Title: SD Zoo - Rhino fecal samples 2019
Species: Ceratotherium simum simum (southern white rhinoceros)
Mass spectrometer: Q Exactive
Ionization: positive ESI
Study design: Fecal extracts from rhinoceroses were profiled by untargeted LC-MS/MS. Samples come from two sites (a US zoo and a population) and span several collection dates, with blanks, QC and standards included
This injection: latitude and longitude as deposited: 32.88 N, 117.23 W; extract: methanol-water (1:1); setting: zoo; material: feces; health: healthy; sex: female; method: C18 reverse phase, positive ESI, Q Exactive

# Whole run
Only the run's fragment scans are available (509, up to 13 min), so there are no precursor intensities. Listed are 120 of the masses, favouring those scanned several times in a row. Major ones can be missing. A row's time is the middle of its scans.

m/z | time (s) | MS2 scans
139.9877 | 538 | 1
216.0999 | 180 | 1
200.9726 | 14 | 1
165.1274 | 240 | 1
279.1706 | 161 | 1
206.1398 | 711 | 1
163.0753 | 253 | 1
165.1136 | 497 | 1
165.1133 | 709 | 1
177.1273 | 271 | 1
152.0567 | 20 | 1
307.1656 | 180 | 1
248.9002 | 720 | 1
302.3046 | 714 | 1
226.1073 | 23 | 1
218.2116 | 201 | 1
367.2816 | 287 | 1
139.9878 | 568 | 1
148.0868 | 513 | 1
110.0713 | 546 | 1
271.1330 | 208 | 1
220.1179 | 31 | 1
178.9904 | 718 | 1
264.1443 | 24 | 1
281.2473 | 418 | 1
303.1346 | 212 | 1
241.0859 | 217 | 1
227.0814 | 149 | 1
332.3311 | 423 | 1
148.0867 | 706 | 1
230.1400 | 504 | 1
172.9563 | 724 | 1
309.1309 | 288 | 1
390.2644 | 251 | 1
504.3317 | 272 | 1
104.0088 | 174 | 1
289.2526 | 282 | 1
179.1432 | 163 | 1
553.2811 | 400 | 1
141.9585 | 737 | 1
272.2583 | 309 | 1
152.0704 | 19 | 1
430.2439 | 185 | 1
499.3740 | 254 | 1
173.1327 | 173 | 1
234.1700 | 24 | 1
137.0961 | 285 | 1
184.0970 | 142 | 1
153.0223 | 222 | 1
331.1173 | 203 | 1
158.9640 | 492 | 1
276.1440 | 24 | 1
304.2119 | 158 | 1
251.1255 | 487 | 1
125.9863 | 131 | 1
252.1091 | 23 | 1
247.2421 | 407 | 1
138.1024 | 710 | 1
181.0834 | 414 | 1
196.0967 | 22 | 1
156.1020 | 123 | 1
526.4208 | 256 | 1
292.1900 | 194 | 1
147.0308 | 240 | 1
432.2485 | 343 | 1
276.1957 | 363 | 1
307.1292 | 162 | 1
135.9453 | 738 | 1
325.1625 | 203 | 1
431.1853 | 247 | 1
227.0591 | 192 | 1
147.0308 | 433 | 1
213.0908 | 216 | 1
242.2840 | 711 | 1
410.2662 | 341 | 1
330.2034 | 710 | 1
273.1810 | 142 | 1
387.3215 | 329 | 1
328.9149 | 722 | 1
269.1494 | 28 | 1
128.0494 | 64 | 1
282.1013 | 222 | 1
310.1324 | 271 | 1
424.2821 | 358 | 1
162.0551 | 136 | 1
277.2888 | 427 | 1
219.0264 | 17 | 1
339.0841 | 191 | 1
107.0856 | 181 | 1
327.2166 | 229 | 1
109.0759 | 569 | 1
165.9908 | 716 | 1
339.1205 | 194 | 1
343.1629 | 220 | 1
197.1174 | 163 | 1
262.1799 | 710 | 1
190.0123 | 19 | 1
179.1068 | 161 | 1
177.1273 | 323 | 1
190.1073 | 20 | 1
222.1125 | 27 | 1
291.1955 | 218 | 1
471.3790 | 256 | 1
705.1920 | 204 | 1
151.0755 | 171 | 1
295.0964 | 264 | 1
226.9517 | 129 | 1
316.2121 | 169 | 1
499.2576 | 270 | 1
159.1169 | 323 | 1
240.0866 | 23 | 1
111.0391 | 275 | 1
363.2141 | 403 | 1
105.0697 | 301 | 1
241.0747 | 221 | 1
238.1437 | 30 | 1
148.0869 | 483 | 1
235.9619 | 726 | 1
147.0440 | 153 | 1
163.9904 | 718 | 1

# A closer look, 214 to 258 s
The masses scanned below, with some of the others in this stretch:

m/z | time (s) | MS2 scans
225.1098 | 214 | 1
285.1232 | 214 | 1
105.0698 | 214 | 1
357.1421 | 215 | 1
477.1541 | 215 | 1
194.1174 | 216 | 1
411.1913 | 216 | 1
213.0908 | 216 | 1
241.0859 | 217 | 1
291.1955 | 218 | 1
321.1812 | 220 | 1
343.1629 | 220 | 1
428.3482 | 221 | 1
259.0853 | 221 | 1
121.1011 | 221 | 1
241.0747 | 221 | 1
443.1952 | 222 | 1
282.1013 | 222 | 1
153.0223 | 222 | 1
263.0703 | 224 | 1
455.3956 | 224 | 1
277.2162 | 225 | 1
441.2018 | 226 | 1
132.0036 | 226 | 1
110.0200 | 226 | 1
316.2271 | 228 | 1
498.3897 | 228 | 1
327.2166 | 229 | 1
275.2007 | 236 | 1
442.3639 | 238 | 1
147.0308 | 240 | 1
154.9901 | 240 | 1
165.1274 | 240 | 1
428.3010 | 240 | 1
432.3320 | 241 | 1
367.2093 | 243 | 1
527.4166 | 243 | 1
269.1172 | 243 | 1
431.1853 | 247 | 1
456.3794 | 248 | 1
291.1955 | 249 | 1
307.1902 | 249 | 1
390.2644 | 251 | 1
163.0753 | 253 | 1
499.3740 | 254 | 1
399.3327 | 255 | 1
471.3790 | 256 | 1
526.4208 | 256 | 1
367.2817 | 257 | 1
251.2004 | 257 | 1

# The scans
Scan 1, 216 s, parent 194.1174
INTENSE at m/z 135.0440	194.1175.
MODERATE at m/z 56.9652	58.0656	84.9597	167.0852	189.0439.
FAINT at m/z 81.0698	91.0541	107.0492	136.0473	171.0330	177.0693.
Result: Ion formula C11H16NO2+; adduct and structure open. This scan alone may not settle the call.
Ranked candidates for C11H16NO2 [M]+:
(4-carboxyphenyl)methyl-trimethylazanium, C[N+](C)(C)Cc1ccc(C(=O)O)cc1 (0.30)
(3-carboxyphenyl)methyl-trimethylazanium, C[N+](C)(C)Cc1cccc(C(=O)O)c1 (0.11)
other (0.59)
Fragment ions:
194.1175 C11H16NO2+ precursor
135.0440 C8H7O2+ loss of C3H9N
58.0656 C3H8N+ loss of C8H8O2

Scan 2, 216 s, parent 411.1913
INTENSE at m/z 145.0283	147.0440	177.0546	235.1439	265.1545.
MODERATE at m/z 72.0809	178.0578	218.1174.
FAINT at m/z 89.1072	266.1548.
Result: [M+H]+ of C23H26N2O5, probably COc1cc(C=CC(=O)NCCCCNC(=O)C=Cc2ccc(O)cc2)ccc1O.
Ranked candidates for C23H26N2O5 [M+H]+:
COc1cc(C=CC(=O)NCCCCNC(=O)C=Cc2ccc(O)cc2)ccc1O (0.72)
Coumaroyl feruloylputrescine, COc1cc(C=CC(=O)N(CCCCN)C(=O)C=Cc2ccc(O)cc2)ccc1O (0.04)
other (0.24)
Fragment ions:
265.1545 C14H21N2O3+ loss of C9H6O2
235.1439 C13H19N2O2+ loss of C10H8O3
218.1174 C13H16NO2+ loss of C10H11NO3
177.0546 C10H9O3+ feruloyl acylium
147.0440 C9H7O2+ coumaroyl acylium
145.0283 C9H5O2+
89.1072 C4H13N2+
72.0809 C4H10N+

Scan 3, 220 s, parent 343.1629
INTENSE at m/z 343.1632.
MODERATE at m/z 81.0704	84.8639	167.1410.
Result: Ion formula probably C17H24N2NaO4+. This scan alone may not settle the call.
Fragment ions:
343.1632 C17H24N2NaO4+ precursor
167.1410 C9H20NaO+ loss of C8H4N2O3
81.0704 C6H9+

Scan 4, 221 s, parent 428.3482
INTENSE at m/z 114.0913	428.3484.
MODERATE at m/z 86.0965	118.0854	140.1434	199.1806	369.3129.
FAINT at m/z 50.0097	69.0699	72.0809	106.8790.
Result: Ion C23H46N3O4+, likely [M+H]+ of C23H45N3O4; structure open.
Ranked candidates for C23H45N3O4 [M+H]+:
CC(=O)NCCCCNCCCCCNC(=O)CCCCCCCCCCC(=O)O (in silico) (0.15)
other (0.85)
Fragment ions:
428.3484 C23H46N3O4+ precursor
199.1806 C11H23N2O+
140.1434 C9H18N+
118.0854 C5H12NO2+
114.0913 C6H12NO+
86.0965 C5H12N+
72.0809 C4H10N+
69.0699 C5H9+

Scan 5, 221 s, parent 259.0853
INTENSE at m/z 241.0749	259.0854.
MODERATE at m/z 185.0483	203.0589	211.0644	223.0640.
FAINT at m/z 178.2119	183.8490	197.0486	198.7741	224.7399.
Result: Likely metal adduct ion.

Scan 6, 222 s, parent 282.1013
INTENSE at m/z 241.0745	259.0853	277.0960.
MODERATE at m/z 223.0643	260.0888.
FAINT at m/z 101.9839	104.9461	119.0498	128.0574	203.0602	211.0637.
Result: Likely metal adduct ion.

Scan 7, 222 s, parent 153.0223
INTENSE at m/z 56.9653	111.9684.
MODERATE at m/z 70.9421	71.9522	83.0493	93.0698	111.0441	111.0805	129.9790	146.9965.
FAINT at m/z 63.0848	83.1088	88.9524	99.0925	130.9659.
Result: Likely inorganic or metal-containing ion.

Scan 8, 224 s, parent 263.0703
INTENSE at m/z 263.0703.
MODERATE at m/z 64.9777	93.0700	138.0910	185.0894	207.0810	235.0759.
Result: Ion formula C17H11O3+; adduct and structure open.

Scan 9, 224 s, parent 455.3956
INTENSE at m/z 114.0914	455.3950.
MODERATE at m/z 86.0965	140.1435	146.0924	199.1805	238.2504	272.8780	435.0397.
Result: Candidate ion formulas, none certain: C25H51N4O3+ 0.65. The first would be C25H50N4O3 as [M+H]+. Under C25H51N4O3+: fragment formulas: 199.1805 C11H23N2O+, 146.0924 C5H12N3O2+, 140.1435 C9H18N+, 114.0914 C6H12NO+, 86.0965 C5H12N+.

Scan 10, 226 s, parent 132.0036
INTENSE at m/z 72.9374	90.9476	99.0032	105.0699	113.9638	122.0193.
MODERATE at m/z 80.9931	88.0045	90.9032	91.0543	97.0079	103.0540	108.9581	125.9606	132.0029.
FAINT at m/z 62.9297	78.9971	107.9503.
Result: Unknown.

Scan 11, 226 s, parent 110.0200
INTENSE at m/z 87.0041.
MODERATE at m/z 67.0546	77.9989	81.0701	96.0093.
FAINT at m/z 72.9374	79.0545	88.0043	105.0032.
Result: Likely inorganic or metal-containing ion. This scan alone may not settle the call.

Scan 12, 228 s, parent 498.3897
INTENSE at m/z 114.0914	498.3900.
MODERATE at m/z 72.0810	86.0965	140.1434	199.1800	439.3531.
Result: Ion formula probably C27H52N3O5+. This scan alone may not settle the call.
Fragment ions:
498.3900 C27H52N3O5+ precursor
439.3531 C25H47N2O4+ loss of C2H5NO
199.1800 C11H23N2O+
140.1434 C9H18N+
114.0914 C6H12NO+
86.0965 C5H12N+
72.0810 C4H10N+

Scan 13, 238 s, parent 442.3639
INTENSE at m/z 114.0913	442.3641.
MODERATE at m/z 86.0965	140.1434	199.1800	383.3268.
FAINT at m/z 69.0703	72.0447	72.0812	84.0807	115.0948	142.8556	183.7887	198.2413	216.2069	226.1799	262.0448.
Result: Ion C24H48N3O4+, likely [M+H]+ of C24H47N3O4; structure open. This scan alone may not settle the call.
Ranked candidates for C24H47N3O4 [M+H]+:
CC(=O)NCCCCNCCCCNC(=O)CCCCCCCCCCCCC(=O)O (in silico) (0.13)
other (0.87)
Fragment ions:
442.3641 C24H48N3O4+ precursor
383.3268 C22H43N2O3+ loss of C2H5NO
226.1799 C13H24NO2+
216.2069 C11H26N3O+
199.1800 C11H23N2O+
140.1434 C9H18N+
114.0913 C6H12NO+
86.0965 C5H12N+
84.0807 C5H10N+
72.0812 C4H10N+
72.0447 C3H6NO+
69.0703 C5H9+

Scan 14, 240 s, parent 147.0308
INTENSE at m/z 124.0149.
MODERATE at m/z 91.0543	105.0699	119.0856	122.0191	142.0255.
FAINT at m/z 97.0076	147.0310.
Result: Not annotated.

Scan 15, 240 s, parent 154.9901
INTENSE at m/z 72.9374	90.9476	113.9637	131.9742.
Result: Likely inorganic or metal-containing ion.

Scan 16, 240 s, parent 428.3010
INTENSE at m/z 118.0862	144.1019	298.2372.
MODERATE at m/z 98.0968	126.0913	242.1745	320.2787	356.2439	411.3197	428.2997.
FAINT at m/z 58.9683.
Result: Ion formula probably C23H42NO6+. This scan alone may not settle the call.
Fragment ions:
428.2997 C23H42NO6+ precursor
356.2439 C19H34NO5+ loss of C4H8O
320.2787 C17H38NO4+ loss of C6H4O2
298.2372 C17H32NO3+ loss of C6H10O3
242.1745 C13H24NO3+ loss of C10H18O3
144.1019 C7H14NO2+
126.0913 C7H12NO+
118.0862 C5H12NO2+
98.0968 C6H12N+

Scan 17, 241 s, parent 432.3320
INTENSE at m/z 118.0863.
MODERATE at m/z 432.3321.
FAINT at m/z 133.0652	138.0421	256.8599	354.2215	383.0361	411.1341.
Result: Ion formula probably C23H46NO6+. This ion alone may not settle the call.
Fragment ions:
432.3321 C23H46NO6+ precursor
133.0652 C9H9O+
118.0863 C5H12NO2+

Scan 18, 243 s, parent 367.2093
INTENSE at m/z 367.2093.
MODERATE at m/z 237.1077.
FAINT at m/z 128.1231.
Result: Ion formula C18H32NaO6+; adduct and structure open. This scan alone may not settle the call.

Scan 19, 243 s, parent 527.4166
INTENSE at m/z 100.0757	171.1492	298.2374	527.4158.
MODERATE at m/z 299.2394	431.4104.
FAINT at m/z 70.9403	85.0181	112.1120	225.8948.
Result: Candidate ion formulas, none certain: C28H55N4O5+ 0.69. The first would be C28H54N4O5 as [M+H]+. Under C28H55N4O5+: fragments: 298.2374 C17H32NO3+, 171.1492 C9H19N2O+, 112.1120 C7H14N+, 100.0757 C5H10NO+.

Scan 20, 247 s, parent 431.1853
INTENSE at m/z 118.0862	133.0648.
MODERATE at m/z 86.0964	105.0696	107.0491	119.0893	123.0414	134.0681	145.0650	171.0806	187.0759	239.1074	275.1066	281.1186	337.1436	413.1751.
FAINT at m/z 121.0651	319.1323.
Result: Ion formula C27H27O5+; adduct and structure open. This scan alone may not settle the call.
Fragment ions:
413.1751 C27H25O4+ loss of H2O
337.1436 C21H21O4+ loss of C6H6O
319.1323 C21H19O3+ loss of C6H8O2
275.1066 C19H15O2+ loss of C8H12O3
239.1074 C16H15O2+ loss of C11H12O3
187.0759 C12H11O2+
171.0806 C12H11O+
145.0650 C10H9O+
133.0648 C9H9O+
107.0491 C7H7O+
105.0696 C8H9+

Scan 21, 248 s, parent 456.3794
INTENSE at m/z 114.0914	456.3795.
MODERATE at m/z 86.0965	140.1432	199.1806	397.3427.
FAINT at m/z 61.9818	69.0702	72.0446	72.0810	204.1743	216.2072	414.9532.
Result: Ion C25H50N3O4+, likely [M+H]+ of C25H49N3O4; structure open.
Ranked candidates for C25H49N3O4 [M+H]+:
CC(=O)NCCCCNCCCCCNC(=O)CCCCCCCCCCCCC(=O)O (in silico) (0.21)
other (0.79)
Fragment ions:
456.3795 C25H50N3O4+ precursor
397.3427 C23H45N2O3+ loss of C2H5NO
216.2072 C11H26N3O+
204.1743 C14H22N+
199.1806 C11H23N2O+
140.1432 C9H18N+
114.0914 C6H12NO+
86.0965 C5H12N+
72.0810 C4H10N+
72.0446 C3H6NO+
69.0702 C5H9+

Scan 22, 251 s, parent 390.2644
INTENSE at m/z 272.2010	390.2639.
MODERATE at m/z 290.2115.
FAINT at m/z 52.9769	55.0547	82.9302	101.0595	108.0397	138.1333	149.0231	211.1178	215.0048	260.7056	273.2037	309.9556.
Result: Ion formula C23H36NO4+; adduct and structure open. This scan alone may not settle the call.
Fragment ions:
390.2639 C23H36NO4+ precursor
290.2115 C18H28NO2+ loss of C5H8O2
272.2010 C18H26NO+ loss of C5H10O3
149.0231 C8H5O3+
101.0595 C5H9O2+
55.0547 C4H7+

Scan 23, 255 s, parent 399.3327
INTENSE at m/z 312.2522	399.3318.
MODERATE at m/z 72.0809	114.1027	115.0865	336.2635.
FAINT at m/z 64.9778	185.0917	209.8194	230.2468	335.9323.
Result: Ion C21H43N4O3+, likely [M+H]+ of C21H42N4O3; structure open. This scan alone may not settle the call.
Fragment ions:
399.3318 C21H43N4O3+ precursor
185.0917 C8H13N2O3+
115.0865 C5H11N2O+
114.1027 C5H12N3+
72.0809 C4H10N+

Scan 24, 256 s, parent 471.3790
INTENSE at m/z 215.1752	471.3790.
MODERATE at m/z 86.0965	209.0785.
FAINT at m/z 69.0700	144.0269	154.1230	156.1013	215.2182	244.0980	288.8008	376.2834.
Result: Candidate ion formulas, none certain: C26H51N2O5+ 0.50. Fragments with one fitting formula: 154.1230 C9H16NO+, 86.0965 C5H12N+, 69.0700 C5H9+. Possible markers: 86.0965 (leucine or isoleucine immonium).

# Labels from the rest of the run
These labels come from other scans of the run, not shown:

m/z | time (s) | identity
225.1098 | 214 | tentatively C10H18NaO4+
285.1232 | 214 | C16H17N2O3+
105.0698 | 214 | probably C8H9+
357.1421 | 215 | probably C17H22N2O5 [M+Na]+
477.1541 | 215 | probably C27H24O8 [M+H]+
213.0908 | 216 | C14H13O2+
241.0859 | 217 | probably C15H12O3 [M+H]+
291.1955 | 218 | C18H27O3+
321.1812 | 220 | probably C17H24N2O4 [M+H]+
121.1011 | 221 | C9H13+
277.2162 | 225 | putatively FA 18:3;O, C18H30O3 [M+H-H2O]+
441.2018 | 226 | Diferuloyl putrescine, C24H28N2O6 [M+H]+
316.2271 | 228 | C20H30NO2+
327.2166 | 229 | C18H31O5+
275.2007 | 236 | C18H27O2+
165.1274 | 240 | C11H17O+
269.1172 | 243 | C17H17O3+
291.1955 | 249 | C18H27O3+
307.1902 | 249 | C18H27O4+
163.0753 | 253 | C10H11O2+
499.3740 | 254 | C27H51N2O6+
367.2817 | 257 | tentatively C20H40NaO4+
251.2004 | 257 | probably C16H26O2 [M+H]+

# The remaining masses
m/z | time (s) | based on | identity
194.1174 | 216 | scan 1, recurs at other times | probably C11H16NO2+ (perhaps background, or a peak's tail)
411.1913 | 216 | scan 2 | likely COc1cc(C=CC(=O)NCCCCNC(=O)C=Cc2ccc(O)cc2)ccc1O, C23H26N2O5 [M+H]+
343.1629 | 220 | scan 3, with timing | probably [M+Na]+ of the molecule that gives 321.1812 (C17H24N2O4)
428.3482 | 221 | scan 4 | probably C23H45N3O4 [M+H]+
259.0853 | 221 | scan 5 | probably a metal adduct ion
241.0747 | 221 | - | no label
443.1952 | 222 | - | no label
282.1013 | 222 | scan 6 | probably a metal adduct ion
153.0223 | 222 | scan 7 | probably an inorganic or metal-containing ion
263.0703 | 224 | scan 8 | probably C17H11O3+
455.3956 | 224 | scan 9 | no label
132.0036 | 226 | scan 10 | no label
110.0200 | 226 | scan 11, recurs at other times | probably an inorganic or metal-containing ion (perhaps background, or a peak's tail)
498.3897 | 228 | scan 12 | tentatively C27H52N3O5+
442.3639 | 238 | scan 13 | probably C24H47N3O4 [M+H]+
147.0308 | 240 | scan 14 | no label
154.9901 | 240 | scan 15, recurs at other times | probably an inorganic or metal-containing ion (perhaps background, or a peak's tail)
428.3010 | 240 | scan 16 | tentatively C23H42NO6+
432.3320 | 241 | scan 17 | tentatively C23H46NO6+
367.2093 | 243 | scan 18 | probably C18H32NaO6+
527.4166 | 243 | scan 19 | no label
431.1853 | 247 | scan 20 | probably C27H27O5+
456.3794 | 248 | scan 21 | probably C25H49N3O4 [M+H]+
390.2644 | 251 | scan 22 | probably C23H36NO4+
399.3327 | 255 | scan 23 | probably C21H42N4O3 [M+H]+
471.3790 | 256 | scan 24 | no label
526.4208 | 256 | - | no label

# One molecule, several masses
- At 220 s, 2 masses probably come from one molecule, C17H24N2O4: 321.1812 [M+H]+ and 343.1629 [M+Na]+.